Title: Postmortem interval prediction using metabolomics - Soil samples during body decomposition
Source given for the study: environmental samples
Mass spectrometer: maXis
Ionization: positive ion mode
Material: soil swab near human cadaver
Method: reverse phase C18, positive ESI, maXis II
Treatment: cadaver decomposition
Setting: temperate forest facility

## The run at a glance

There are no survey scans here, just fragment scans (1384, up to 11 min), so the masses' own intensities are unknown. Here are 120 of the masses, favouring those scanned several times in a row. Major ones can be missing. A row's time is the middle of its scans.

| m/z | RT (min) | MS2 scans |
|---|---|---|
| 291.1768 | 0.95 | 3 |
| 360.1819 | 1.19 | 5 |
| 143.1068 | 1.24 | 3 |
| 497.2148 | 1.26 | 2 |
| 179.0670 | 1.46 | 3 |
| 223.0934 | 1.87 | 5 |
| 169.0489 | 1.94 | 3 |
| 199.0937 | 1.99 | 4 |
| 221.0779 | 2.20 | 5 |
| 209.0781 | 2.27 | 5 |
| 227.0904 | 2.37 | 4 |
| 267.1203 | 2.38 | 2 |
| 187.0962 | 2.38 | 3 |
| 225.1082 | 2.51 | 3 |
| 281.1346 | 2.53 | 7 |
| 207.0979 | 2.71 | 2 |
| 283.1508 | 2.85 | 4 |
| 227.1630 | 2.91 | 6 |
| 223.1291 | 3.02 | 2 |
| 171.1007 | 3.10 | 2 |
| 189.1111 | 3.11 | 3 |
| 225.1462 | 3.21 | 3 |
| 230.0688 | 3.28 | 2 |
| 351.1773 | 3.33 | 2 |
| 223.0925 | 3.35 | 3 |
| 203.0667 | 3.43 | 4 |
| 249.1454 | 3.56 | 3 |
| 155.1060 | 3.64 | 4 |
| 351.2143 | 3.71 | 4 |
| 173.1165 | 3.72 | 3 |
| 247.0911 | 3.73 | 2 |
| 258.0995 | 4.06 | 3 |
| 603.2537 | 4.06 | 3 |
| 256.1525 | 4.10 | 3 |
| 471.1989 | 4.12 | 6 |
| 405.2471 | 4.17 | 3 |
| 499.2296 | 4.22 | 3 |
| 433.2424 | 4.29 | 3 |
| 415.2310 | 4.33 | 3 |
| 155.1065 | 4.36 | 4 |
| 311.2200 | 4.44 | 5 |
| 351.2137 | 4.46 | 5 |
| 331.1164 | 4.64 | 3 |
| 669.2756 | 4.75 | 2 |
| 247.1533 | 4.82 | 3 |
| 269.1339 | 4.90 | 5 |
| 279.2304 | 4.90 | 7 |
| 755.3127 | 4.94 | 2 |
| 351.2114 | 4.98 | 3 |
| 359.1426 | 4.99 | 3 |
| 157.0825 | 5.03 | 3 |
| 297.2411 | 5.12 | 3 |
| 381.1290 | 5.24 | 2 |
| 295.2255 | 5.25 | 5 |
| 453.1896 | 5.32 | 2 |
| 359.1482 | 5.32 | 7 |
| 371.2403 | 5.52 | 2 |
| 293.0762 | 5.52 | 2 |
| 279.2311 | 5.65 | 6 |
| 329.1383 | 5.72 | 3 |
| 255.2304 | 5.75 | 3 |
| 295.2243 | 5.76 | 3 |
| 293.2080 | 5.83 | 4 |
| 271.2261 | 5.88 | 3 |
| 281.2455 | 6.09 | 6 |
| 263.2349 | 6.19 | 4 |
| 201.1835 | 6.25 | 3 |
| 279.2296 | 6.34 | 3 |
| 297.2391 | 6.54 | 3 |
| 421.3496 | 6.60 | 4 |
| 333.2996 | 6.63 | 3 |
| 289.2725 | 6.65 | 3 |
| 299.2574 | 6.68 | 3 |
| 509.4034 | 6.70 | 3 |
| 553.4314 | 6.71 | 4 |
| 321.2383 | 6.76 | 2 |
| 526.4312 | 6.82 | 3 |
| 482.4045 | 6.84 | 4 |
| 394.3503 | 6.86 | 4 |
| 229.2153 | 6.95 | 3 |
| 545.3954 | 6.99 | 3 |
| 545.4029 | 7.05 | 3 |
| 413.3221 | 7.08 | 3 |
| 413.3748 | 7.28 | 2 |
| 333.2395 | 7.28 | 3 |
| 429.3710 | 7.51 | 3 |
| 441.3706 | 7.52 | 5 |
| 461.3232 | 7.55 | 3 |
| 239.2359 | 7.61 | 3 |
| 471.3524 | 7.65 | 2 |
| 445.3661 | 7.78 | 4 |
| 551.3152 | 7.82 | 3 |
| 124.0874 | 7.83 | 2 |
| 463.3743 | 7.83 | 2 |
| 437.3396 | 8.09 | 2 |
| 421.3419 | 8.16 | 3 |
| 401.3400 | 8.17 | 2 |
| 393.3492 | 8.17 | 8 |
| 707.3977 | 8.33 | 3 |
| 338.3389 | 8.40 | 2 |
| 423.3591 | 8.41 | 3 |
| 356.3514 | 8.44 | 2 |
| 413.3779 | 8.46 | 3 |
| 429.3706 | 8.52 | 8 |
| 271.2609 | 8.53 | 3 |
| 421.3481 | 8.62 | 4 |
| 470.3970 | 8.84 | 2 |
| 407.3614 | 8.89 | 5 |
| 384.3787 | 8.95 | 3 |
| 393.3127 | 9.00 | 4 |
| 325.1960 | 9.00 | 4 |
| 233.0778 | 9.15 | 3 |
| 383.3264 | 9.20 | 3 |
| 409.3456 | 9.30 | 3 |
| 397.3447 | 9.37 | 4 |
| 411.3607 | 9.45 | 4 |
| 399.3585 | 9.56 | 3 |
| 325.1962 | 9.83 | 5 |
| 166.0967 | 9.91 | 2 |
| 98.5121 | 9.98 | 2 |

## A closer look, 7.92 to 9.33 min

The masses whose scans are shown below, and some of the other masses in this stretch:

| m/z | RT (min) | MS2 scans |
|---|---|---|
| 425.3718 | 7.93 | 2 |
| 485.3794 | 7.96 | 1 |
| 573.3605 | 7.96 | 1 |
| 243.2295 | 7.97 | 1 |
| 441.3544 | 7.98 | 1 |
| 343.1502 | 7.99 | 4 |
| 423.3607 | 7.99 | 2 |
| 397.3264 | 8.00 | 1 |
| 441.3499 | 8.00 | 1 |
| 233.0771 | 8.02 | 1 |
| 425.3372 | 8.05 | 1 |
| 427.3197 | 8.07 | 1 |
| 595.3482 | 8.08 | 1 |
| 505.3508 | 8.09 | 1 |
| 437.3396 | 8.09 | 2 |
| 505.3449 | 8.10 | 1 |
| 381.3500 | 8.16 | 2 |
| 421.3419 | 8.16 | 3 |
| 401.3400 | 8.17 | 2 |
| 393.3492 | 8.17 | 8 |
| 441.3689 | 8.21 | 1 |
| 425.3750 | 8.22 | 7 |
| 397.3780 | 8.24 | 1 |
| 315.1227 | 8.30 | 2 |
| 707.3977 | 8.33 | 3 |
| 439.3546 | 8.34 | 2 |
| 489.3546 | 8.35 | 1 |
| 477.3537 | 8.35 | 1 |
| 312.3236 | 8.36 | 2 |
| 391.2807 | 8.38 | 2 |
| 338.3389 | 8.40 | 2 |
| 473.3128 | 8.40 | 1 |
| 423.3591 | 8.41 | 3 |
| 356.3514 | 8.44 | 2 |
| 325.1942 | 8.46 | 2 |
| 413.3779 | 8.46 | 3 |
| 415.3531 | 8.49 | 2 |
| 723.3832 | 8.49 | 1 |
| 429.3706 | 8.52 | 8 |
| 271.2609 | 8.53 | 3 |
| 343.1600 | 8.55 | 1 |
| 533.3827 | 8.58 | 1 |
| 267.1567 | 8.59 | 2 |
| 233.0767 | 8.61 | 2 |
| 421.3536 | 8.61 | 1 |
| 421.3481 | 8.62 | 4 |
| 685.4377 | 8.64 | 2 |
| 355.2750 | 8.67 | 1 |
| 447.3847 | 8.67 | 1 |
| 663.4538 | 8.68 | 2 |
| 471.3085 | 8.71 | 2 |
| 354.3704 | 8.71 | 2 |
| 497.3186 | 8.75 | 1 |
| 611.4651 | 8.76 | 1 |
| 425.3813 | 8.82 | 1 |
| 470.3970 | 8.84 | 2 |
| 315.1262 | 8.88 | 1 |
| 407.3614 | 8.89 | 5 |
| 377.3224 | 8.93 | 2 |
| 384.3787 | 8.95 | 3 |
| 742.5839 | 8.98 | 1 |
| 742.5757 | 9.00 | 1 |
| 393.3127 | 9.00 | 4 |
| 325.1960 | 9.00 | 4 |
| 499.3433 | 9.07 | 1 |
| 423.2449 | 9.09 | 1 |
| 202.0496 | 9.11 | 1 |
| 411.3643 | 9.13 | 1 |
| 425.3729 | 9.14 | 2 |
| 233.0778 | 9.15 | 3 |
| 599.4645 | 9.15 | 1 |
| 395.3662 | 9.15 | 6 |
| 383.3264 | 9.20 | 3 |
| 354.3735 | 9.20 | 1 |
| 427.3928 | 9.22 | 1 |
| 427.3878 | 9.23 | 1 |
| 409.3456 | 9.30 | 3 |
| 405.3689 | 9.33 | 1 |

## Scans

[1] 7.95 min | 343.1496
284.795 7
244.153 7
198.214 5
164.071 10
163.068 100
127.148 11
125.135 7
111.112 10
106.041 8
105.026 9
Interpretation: Tentative composition C20H23O5+. A better scan would help confirm this. Much of the strong signal is not assigned to this ion.

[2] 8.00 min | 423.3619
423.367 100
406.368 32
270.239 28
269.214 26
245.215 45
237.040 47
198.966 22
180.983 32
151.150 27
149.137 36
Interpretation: Fragments with one fitting formula: 151.150 C11H19+.

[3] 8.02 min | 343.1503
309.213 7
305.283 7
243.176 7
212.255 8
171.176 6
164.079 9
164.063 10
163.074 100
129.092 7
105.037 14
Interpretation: Likely Di(propylene glycol) dibenzoate, CC(COCC(C)OC(=O)c1ccccc1)OC(=O)c1ccccc1 or a close isomer (C20H22O5, [M+H]+). A better scan would help confirm this.
Chance of each structure for C20H22O5 [M+H]+:
- Di(propylene glycol) dibenzoate, CC(COCC(C)OC(=O)c1ccccc1)OC(=O)c1ccccc1 (42%)
- 2-(2-benzoyloxypropoxy)propyl benzoate, CC(COC(=O)c1ccccc1)OCC(C)OC(=O)c1ccccc1 (3%)
- something else (55%)

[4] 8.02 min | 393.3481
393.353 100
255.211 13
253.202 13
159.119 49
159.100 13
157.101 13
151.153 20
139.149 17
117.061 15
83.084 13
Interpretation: Fragments with one fitting formula: 139.149 C10H19+, 83.084 C6H11+.

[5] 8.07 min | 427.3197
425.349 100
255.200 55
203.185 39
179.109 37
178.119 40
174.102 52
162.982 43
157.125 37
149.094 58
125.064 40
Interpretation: Unassigned.

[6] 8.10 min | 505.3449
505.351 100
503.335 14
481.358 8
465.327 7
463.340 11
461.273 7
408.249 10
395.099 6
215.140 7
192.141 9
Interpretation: Precursor loses C2H2O to 463.340.

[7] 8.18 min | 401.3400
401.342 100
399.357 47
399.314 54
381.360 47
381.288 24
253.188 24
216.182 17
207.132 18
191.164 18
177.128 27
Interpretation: Tentative composition C27H45O2+. A better scan would help confirm this. Much of the strong signal is not assigned to this ion.

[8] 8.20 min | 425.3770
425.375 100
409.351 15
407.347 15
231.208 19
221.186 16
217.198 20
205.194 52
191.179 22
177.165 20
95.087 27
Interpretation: Assigned product ions: 205.194 C15H25+, 191.179 C14H23+. Ion formula C30H49O+; adduct and structure open.

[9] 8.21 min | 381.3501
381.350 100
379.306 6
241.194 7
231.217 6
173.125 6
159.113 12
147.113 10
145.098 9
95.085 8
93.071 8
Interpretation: Tentative composition C28H45+. A better scan would help confirm this.

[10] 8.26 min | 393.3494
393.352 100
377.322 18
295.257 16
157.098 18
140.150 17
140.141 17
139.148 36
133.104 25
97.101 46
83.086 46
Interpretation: Fragments with one fitting formula: 139.148 C10H19+, 97.101 C7H13+, 83.086 C6H11+.

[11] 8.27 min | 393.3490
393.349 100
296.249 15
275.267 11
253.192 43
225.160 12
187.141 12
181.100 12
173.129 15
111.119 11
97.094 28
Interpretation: Fragments with one fitting formula: 111.119 C8H15+.

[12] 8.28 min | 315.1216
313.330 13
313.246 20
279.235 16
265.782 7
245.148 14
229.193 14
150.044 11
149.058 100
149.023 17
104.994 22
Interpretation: Tentative composition C16H20NaO5+. A better scan would help confirm this.
Chance of each structure for C16H20O5 [M+Na]+:
- 2-[2-(2-prop-2-ynoxyethoxy)ethoxy]ethyl benzoate, C#CCOCCOCCOCCOC(=O)c1ccccc1 (29%)
- something else (71%)

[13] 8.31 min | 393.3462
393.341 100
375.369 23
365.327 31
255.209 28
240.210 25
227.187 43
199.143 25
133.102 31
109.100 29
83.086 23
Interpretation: Candidate ion formulas, none certain: C24H45N2O2+, score 0.37. Fragments with one fitting formula: 83.086 C6H11+.

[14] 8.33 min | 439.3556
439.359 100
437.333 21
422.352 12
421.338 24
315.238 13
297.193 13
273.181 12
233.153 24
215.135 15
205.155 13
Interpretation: Tentative composition C30H47O2+. A better scan would help confirm this.

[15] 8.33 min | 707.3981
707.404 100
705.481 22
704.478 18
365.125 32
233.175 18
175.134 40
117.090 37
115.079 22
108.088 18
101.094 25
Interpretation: Formula only (level 4): C41H48F2N8O, [M+H]+.

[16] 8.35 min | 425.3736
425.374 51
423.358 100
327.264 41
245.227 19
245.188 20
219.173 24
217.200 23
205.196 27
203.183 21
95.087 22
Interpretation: Ion formula C30H49O+; adduct and structure open. A better scan would help confirm this.

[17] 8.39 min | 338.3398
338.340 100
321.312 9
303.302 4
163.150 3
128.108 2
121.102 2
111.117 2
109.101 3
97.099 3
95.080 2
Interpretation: Fragments: 321.312 C22H41O+, 303.302 C22H39+, 163.150 C12H19+, 97.099 C7H13+. Tentatively the lipid FA 22:1 amide (C22H43NO, [M+H]+).

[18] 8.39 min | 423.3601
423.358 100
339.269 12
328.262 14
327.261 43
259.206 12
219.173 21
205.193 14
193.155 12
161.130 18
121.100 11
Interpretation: Tentative composition C30H47O+. A better scan would help confirm this.

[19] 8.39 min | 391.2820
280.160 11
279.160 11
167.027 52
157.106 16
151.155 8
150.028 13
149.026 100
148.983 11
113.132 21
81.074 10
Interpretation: Tentative composition C24H39O4+. Much of the strong signal is not assigned to this ion.

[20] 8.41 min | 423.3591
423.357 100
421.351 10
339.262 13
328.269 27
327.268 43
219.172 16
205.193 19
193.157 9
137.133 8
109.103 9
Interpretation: Tentative composition C30H47O+. A better scan would help confirm this.

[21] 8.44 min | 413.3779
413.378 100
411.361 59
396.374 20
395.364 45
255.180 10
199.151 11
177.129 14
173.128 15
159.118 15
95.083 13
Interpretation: Fragment formulas: 395.364 C29H47+, 159.118 C12H15+. Tentative composition C29H49O+.

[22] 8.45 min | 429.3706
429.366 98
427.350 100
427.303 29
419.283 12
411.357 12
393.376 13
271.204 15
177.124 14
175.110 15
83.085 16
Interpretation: Candidate ion formulas, none certain: C24H49N2O4+, score 0.58. The first would be C24H48N2O4 as [M+H]+. Fragments with one fitting formula: 83.085 C6H11+.

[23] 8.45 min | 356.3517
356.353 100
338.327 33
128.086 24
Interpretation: Tentative composition C22H46NO2+. A better scan would help confirm this.

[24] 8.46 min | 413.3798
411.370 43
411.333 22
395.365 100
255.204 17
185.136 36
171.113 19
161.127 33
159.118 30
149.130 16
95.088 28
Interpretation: Ion formula C29H49O+; adduct and structure open. A better scan would help confirm this.

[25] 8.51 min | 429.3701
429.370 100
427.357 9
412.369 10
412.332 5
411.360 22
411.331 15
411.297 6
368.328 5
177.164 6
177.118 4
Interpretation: Assigned ions: 411.360 C29H47O+, 177.164 C13H21+. Tentative composition C29H49O2+.

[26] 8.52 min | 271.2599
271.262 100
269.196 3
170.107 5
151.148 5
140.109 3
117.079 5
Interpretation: Tentative composition C17H35O2+. A better scan would help confirm this.

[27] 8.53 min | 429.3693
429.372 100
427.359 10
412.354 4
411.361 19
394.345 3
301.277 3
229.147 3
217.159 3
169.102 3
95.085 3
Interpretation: Tentative composition C29H49O2+.

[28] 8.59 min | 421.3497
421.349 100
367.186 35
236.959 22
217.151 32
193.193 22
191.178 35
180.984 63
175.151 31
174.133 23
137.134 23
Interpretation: Tentative composition C30H45O+. A better scan would help confirm this. Much of the strong signal is not assigned to this ion.

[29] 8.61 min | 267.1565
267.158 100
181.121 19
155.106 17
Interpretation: Tentative composition C13H24NaO4+. A better scan would help confirm this.

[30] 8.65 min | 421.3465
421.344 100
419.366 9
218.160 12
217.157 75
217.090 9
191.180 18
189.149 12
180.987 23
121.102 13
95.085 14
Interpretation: Tentative composition C30H45O+. A better scan would help confirm this.

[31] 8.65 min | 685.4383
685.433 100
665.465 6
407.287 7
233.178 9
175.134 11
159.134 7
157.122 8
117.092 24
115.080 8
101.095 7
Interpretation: Tentative composition C42H63NaO4P+. This ion alone may not settle the call.

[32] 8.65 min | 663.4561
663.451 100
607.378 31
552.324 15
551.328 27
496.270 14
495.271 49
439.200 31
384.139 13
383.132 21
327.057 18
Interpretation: Peaks explained: 551.328 C34H48O4P+, 495.271 C30H40O4P+, 439.200 C26H32O4P+. C42H64O4P+; most likely C42H63O4P as [M+H]+. No structure assigned. Class: Organic phosphoric acids and derivatives.
Chance of each structure for C42H63O4P [M+H]+:
- Tris(2,4-di-tert-butylphenyl)phosphate, CC(C)(C)c1ccc(OP(=O)(Oc2ccc(C(C)(C)C)cc2C(C)(C)C)Oc2ccc(C(C)(C)C)cc2C(C)(C)C)c(C(C)(C)C)c1 (43%)
- tris(2,5-ditert-butylphenyl) phosphate, CC(C)(C)c1ccc(C(C)(C)C)c(OP(=O)(Oc2cc(C(C)(C)C)ccc2C(C)(C)C)Oc2cc(C(C)(C)C)ccc2C(C)(C)C)c1 (3%)
- something else (54%)

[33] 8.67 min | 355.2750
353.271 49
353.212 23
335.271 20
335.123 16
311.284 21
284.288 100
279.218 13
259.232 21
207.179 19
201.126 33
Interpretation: Precursor loses HF to 335.271, CO2 to 311.284.

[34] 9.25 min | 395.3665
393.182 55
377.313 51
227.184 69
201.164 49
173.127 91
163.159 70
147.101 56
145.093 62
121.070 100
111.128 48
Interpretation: Tentative composition C29H47+. A better scan would help confirm this. Much of the strong signal is not assigned to this ion.

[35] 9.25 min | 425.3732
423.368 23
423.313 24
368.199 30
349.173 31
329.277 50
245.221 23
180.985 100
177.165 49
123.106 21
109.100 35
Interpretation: Not annotated.

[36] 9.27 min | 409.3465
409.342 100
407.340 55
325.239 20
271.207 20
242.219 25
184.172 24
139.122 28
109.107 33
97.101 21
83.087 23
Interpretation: Tentative composition C29H45O+. Possibly formed in the source. Much of the strong signal is not assigned to this ion.

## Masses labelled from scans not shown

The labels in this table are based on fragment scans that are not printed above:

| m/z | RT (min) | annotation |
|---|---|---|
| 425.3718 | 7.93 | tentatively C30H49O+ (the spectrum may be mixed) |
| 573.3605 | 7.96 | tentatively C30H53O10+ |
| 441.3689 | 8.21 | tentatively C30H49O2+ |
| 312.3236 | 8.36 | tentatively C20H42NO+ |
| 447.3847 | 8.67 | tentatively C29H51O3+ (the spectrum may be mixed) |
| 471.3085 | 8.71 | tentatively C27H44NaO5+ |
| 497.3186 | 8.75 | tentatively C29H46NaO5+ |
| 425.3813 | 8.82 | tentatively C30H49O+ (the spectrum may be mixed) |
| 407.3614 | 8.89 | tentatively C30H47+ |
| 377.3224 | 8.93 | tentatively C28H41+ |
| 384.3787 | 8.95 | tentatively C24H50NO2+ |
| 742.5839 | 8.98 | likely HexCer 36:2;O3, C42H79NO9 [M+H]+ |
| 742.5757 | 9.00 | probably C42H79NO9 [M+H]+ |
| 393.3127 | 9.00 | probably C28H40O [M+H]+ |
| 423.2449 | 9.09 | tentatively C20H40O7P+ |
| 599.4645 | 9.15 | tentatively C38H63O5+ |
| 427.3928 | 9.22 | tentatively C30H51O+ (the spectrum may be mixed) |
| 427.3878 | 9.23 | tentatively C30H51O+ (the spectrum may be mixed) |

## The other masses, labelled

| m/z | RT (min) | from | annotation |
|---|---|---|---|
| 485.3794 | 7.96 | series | probably an ethoxylated polymer, in a series with steps of C2H4O |
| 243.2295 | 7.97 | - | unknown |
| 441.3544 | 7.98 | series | probably an ethoxylated polymer, in a series with steps of C2H4O |
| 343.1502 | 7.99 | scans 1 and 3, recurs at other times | likely Di(propylene glycol) dibenzoate or an isomer, C20H22O5 [M+H]+, usually a lab contaminant (perhaps background, or a peak's tail) |
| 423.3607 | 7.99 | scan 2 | unknown |
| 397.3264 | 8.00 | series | probably an ethoxylated polymer, in a series with steps of C2H4O |
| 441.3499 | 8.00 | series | probably an ethoxylated polymer, in a series with steps of C2H4O |
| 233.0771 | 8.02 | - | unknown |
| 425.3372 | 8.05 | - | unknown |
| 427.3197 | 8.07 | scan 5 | unknown |
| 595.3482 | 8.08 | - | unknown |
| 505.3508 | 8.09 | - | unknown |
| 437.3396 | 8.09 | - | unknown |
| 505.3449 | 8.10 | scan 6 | unknown |
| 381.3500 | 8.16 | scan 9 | tentatively C28H45+ |
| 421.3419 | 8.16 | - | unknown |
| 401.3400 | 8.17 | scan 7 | tentatively C27H45O2+ (the spectrum may be mixed) |
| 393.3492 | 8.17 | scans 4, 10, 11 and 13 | unknown |
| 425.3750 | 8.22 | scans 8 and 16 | probably C30H49O+ |
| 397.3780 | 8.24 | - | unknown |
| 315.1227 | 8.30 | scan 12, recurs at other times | tentatively C16H20NaO5+ (perhaps background, or a peak's tail) |
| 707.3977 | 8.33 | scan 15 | probably C41H48F2N8O [M+H]+ |
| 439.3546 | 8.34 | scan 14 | tentatively C30H47O2+ |
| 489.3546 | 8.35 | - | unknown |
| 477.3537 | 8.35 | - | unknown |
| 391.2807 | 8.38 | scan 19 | tentatively C24H39O4+ (the spectrum may be mixed) |
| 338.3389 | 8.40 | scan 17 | tentatively FA 22:1 amide, C22H43NO [M+H]+, usually a lab contaminant |
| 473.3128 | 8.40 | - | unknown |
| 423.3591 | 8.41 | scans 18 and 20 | tentatively C30H47O+ |
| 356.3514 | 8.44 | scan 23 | tentatively C22H46NO2+ |
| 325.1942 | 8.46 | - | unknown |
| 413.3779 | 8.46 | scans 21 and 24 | tentatively C29H49O+ |
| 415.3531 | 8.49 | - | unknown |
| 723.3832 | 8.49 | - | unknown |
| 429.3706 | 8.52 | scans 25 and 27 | tentatively C29H49O2+ |
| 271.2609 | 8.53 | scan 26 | tentatively C17H35O2+ |
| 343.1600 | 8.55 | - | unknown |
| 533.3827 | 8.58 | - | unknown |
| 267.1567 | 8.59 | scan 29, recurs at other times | tentatively C13H24NaO4+ (perhaps background, or a peak's tail) |
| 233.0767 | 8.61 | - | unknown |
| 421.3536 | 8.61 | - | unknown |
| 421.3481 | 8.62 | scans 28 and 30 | tentatively C30H45O+ (the spectrum may be mixed) |
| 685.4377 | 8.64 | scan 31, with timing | probably [M+Na]+ of the molecule that gives 663.4538 (C42H63O4P) |
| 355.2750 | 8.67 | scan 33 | unknown |
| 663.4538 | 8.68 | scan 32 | probably C42H63O4P [M+H]+ |
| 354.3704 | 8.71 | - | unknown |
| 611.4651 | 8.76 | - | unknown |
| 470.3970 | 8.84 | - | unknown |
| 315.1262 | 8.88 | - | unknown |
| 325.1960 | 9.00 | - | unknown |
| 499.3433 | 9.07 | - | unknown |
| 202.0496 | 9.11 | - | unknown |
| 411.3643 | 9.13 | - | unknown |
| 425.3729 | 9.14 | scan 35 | unknown |
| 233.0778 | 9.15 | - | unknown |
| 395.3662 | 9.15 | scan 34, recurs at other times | tentatively C29H47+ (the spectrum may be mixed) (perhaps background, or a peak's tail) |
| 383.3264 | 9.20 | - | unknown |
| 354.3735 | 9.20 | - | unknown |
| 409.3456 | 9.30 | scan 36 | tentatively C29H45O+ (the spectrum may be mixed) |
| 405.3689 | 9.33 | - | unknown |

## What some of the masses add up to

- At 8.68 min, 2 masses probably come from one molecule, C42H63O4P: 663.4538 [M+H]+ and 685.4377 [M+Na]+.